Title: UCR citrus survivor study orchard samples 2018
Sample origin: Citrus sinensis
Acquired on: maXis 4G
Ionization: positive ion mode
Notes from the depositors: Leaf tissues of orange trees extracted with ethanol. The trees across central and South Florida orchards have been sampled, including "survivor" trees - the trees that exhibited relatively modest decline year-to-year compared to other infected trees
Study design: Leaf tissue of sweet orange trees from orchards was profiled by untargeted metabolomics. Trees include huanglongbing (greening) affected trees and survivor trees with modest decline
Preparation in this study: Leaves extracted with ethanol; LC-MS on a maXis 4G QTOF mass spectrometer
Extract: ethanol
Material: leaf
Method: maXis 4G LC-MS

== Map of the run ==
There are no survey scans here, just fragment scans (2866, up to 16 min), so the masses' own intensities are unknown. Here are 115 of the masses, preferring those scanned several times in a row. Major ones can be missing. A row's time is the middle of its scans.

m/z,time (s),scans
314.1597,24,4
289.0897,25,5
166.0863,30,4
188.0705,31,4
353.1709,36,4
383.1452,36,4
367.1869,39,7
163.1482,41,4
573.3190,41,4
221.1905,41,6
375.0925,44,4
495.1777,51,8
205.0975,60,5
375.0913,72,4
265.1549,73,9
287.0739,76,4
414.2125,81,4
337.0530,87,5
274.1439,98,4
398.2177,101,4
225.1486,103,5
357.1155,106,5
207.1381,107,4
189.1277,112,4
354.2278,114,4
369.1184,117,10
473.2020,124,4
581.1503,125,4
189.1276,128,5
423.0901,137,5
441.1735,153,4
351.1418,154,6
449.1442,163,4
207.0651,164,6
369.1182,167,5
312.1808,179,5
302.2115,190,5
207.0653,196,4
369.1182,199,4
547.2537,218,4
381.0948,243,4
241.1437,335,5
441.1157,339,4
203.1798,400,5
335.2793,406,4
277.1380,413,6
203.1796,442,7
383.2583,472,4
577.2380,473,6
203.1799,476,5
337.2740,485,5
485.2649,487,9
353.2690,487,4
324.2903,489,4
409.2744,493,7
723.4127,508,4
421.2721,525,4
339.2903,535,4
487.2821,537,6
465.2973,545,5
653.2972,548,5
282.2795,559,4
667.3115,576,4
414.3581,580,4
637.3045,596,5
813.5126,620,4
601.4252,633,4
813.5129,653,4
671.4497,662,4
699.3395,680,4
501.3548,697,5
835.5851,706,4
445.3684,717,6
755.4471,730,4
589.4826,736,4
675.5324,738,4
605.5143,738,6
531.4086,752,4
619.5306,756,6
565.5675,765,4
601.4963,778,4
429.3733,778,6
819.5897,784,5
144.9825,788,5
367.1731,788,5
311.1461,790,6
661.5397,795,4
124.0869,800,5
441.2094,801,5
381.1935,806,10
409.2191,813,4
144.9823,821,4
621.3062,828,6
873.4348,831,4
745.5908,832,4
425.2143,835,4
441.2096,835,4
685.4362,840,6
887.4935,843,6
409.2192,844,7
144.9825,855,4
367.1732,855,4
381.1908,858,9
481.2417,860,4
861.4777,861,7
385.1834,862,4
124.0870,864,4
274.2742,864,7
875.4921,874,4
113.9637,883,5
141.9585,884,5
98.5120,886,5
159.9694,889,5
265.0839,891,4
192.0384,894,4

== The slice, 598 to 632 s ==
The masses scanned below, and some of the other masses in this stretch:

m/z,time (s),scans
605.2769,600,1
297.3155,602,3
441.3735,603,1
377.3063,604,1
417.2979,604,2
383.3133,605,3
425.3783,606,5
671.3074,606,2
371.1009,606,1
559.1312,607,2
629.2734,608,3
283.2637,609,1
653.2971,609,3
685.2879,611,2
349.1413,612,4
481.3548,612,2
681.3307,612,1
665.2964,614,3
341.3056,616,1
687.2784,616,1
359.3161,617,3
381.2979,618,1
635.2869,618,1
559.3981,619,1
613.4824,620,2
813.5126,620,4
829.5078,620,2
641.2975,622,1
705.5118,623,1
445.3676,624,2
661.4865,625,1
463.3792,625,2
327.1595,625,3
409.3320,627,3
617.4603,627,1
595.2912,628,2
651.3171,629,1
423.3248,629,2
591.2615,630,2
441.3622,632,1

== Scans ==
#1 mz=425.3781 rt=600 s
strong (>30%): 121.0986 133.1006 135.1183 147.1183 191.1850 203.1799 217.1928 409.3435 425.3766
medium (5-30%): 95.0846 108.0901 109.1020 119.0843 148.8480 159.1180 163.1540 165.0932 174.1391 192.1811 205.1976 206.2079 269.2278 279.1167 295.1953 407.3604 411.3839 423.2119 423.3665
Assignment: Ion formula C30H49O+; adduct and structure open. Some main peaks are unassigned, so the spectrum may be mixed.

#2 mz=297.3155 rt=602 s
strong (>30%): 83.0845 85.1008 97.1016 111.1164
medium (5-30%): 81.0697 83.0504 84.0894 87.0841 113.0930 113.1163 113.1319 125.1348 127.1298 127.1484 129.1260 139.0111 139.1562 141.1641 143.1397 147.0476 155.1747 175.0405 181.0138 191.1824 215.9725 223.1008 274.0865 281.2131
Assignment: Tentatively phytol, CC(=CCO)CCCC(C)CCCC(C)CCCC(C)C or a related isomer (C20H40O, [M+H]+). (p = 0.56).
Structure candidates for C20H40O [M+H]+, most likely first:
  phytol, CC(=CCO)CCCC(C)CCCC(C)CCCC(C)C, p=35%
  3,7,11,15-tetramethylhexadec-1-en-1-ol, CC(C)CCCC(C)CCCC(C)CCCC(C)C=CO, p=10%
  3,7,11,15-tetramethylhexadec-3-en-1-ol, CC(=CCCC(C)CCCC(C)CCCC(C)C)CCO, p=9%
  something else, p=46%
Assigned peaks:
  81.0697 C6H9+
  83.0845 C6H11+
  85.1008 C6H13+
  97.1016 C7H13+
  111.1164 C8H15+
  113.1319 C8H17+
  127.1484 C9H19+
  141.1641 C10H21+

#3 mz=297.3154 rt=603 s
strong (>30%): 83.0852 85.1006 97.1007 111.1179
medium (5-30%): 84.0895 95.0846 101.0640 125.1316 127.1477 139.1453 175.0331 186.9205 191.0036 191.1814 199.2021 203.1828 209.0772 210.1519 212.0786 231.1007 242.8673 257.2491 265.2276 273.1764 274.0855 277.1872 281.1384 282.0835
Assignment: Ion formula C20H41O+; adduct and structure open. (p = 0.96).
Structure candidates for C20H40O [M+H]+, most likely first:
  phytol, CC(=CCO)CCCC(C)CCCC(C)CCCC(C)C, p=26%
  Isophytol, C=CC(C)(O)CCCC(C)CCCC(C)CCCC(C)C, p=15%
  3,7,11,15-tetramethylhexadec-1-en-1-ol, CC(C)CCCC(C)CCCC(C)CCCC(C)C=CO, p=7%
  something else, p=52%
Assigned peaks:
  83.0852 C6H11+
  85.1006 C6H13+
  95.0846 C7H11+
  97.1007 C7H13+
  125.1316 C9H17+
  127.1477 C9H19+

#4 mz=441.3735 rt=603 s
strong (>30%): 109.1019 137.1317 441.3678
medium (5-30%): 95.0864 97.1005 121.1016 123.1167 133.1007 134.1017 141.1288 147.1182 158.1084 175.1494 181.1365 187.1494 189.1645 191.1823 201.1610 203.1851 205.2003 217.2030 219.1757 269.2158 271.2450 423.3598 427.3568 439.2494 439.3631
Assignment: Fragments with one fitting formula: 137.1317 C10H17+, 133.1007 C10H13+, 123.1167 C9H15+, 121.1016 C9H13+, 97.1005 C7H13+.

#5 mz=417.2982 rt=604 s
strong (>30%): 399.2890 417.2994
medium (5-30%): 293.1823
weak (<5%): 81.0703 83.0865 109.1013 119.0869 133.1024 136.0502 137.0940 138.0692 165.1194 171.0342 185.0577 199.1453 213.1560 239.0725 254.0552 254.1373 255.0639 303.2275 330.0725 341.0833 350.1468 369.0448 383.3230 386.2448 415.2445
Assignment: Best ion formula, uncertain: C24H42NaO4+. This scan alone may not settle the call.

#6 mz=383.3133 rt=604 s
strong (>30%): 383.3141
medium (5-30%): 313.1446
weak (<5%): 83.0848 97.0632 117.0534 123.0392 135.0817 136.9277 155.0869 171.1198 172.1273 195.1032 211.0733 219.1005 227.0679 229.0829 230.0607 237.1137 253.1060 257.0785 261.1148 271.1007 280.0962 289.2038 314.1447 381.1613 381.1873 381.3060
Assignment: Fragments with one fitting formula: 83.0848 C6H11+.

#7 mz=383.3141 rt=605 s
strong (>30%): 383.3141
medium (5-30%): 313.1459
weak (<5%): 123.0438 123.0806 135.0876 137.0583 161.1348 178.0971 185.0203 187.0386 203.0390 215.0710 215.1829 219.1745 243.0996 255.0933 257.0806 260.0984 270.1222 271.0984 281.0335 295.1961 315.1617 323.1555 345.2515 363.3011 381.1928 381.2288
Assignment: Fragments with one fitting formula: 123.0806 C8H11O+, 123.0438 C7H7O2+.

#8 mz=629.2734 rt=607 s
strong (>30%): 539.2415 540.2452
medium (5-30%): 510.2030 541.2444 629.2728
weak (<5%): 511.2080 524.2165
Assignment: C36H38N4NaO5+; most likely C36H38N4O5 as [M+Na]+. No structure assigned. (p = 0.74)

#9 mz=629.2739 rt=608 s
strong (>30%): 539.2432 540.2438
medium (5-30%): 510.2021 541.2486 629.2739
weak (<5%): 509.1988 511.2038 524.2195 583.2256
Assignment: C36H38N4NaO5+; most likely C36H38N4O5 as [M+Na]+. No structure assigned. (p = 0.74)

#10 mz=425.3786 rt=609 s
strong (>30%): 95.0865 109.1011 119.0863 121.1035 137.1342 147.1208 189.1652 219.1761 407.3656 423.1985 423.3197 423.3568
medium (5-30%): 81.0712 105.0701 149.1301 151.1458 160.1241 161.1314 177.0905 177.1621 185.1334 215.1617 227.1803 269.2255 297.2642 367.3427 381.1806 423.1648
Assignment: Fragments with one fitting formula: 109.1011 C8H13+, 105.0701 C8H9+.

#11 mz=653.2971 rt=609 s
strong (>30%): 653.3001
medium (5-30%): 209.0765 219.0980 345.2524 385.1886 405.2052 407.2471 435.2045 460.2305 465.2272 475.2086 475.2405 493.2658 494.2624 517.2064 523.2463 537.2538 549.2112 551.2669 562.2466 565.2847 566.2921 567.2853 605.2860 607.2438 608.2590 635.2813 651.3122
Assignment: Best ion formula, uncertain: C37H41N4O7+. Another ion of the same compound would help confirm this. (p = 0.54).
Assigned peaks:
  209.0765 C6H13N2O6+
  219.0980 C8H15N2O5+
  345.2524 C21H33N2O2+
  385.1886 C22H27NO5+•
  407.2471 C29H31N2+
  435.2045 C29H27N2O2+
  475.2086 C27H29N3O5+•
  494.2624 C28H36N3O5+
  517.2064 C28H29N4O6+
  549.2112 C32H29N4O5+
  551.2669 C33H35N4O4+
  562.2466 C35H34N2O5+•
  566.2921 C36H40NO5+ (loss of CHN3O2)
  567.2853 C35H39N2O5+ (loss of C2H2N2O2)
  607.2438 C36H35N2O7+ (loss of CH6N2)
  653.3001 precursor

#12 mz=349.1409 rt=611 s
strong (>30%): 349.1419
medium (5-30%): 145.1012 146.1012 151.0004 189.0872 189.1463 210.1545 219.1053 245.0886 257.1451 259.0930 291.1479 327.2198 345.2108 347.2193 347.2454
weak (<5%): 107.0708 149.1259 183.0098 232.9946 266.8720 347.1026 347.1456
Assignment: Best ion formula, uncertain: C20H22NaO4+. This scan alone may not settle the call.

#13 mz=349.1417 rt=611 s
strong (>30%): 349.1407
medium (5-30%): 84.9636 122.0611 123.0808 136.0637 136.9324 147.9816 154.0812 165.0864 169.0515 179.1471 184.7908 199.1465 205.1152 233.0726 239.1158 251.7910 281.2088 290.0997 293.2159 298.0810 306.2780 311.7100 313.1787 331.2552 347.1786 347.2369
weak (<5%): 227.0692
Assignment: Best ion formula, uncertain: C20H22NaO4+. This scan alone may not settle the call.

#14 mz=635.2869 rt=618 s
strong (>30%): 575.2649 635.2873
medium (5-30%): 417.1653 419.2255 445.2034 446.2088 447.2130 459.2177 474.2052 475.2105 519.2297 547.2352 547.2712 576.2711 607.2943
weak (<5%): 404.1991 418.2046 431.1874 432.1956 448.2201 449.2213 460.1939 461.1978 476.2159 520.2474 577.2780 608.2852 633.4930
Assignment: C37H39N4O6+; most likely C37H38N4O6 as [M+H]+. No structure assigned. (p = 0.92). Likely class: Tetrapyrroles and derivatives.
Assigned peaks:
  419.2255 C30H29NO+•
  431.1874 C28H23N4O+
  432.1956 C30H26NO2+
  447.2130 C26H29N3O4+•
  448.2201 C35H28+•
  449.2213 C30H29N2O2+
  461.1978 C29H25N4O2+
  474.2052 C32H28NO3+
  476.2159 C27H30N3O5+
  520.2474 C34H34NO4+
  547.2352 C33H31N4O4+ (loss of C4H8O2)
  547.2712 C34H35N4O3+ (loss of C3H4O3)
  575.2649 C35H35N4O4+ (loss of C2H4O2)
  577.2780 C35H37N4O4+ (loss of C2H2O2)
  635.2873 precursor

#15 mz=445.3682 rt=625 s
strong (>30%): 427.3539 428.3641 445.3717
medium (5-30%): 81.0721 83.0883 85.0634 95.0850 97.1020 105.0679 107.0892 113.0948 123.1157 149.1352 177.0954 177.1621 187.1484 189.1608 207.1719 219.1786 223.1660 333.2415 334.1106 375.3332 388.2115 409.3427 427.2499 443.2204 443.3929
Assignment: Fragments with one fitting formula: 95.0850 C7H11+.

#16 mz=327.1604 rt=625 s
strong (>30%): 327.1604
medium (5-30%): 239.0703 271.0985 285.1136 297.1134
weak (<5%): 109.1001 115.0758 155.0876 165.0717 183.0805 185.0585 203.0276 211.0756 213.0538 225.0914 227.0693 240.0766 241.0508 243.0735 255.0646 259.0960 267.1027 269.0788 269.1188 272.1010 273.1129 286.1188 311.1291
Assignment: Ion formula C20H23O4+; adduct and structure open. This scan alone may not settle the call.

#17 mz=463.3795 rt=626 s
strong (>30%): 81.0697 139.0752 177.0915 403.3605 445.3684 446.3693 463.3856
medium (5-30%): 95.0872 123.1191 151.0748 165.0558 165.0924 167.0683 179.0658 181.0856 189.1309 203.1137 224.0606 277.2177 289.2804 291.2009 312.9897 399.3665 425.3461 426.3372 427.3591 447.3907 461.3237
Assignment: Best ion formula, uncertain: C29H51O4+.

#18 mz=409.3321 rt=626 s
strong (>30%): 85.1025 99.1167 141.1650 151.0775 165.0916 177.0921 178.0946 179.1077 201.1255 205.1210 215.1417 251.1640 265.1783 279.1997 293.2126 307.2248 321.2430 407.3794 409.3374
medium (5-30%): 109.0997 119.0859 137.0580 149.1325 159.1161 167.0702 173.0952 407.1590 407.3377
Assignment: Fragments with one fitting formula: 165.0916 C10H13O2+, 159.1161 C12H15+, 149.1325 C11H17+, 119.0859 C9H11+, 99.1167 C7H15+.

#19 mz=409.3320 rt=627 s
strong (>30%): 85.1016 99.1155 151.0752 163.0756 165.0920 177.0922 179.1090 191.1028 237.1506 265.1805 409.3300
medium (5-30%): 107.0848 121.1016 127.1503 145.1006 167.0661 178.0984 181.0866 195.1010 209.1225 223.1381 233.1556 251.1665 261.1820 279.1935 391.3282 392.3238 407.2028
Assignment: Best ion formula, uncertain: C25H45O4+. This scan alone may not settle the call.

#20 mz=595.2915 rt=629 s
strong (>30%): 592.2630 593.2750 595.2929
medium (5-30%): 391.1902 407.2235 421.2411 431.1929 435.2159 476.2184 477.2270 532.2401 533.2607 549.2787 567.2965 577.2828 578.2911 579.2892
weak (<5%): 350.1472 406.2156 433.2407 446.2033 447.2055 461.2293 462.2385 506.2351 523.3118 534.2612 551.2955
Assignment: Best ion formula, uncertain: C35H39N4O5+.

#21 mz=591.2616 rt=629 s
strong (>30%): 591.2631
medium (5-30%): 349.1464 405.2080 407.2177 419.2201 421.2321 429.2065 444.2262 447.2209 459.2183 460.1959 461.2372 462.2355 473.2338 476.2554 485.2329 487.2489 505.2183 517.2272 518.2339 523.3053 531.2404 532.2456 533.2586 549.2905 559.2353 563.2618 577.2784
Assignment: Best ion formula, uncertain: C35H35N4O5+. This scan alone may not settle the call.

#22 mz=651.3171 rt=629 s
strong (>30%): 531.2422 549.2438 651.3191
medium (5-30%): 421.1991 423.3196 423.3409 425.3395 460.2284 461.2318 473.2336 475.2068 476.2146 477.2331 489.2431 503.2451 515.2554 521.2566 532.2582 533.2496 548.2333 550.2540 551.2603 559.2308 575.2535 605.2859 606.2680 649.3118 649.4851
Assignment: Best ion formula, uncertain: C38H43N4O6+. This scan alone may not settle the call. (p = 0.73).
Assigned peaks:
  460.2284 C32H30NO2+
  475.2068 C36H27O+
  476.2146 C36H28O+•
  477.2331 C35H29N2+
  489.2431 C34H33O3+
  531.2422 C35H33NO4+•
  532.2582 C34H34N3O3+
  533.2496 C30H35N3O6+•
  548.2333 C37H30N3O2+
  575.2535 C36H35N2O5+ (loss of C2H8N2O)
  605.2859 C37H39N3O5+•
  651.3191 precursor

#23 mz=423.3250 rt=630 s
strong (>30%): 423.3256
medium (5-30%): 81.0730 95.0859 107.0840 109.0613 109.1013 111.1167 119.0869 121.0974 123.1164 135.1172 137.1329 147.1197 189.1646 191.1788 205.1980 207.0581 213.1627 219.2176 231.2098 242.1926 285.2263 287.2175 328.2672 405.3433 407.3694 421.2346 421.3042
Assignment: Best ion formula, uncertain: C29H43O2+. The call may need more than this one scan.

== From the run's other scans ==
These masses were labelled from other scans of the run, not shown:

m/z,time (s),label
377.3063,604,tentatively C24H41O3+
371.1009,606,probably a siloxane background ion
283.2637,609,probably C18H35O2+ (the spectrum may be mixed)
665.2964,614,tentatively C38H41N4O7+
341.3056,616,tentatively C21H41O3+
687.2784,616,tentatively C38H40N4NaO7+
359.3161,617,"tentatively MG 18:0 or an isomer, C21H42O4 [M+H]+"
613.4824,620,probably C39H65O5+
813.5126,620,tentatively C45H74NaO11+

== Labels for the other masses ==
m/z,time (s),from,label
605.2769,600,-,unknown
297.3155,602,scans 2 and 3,"tentatively phytol or an isomer, C20H40O [M+H]+"
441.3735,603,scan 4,unknown
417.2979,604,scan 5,tentatively C24H42NaO4+
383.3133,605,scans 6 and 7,unknown
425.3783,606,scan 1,probably C30H49O+ (the spectrum may be mixed)
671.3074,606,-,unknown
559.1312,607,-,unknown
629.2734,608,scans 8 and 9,probably C36H38N4O5 [M+Na]+
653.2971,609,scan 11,tentatively C37H41N4O7+
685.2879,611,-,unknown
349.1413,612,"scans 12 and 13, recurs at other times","tentatively C20H22NaO4+ (perhaps background, or a peak's tail)"
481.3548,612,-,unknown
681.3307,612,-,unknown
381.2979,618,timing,probably [M+Na]+ of the molecule that gives 359.3161 (tentatively MG 18:0 or an isomer)
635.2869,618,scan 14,probably C37H38N4O6 [M+H]+
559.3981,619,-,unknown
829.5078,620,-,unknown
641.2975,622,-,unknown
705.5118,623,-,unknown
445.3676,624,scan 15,unknown
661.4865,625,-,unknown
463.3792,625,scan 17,tentatively C29H51O4+
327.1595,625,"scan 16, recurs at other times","probably C20H23O4+ (perhaps background, or a peak's tail)"
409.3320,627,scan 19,tentatively C25H45O4+
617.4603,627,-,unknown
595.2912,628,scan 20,tentatively C35H39N4O5+
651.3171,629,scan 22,tentatively C38H43N4O6+
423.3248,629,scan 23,tentatively C29H43O2+
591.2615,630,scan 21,tentatively C35H35N4O5+
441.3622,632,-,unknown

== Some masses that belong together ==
- At 617 s, 2 masses probably come from one molecule, tentatively MG 18:0 or an isomer (C21H42O4): 359.3161 [M+H]+ and 381.2979 [M+Na]+.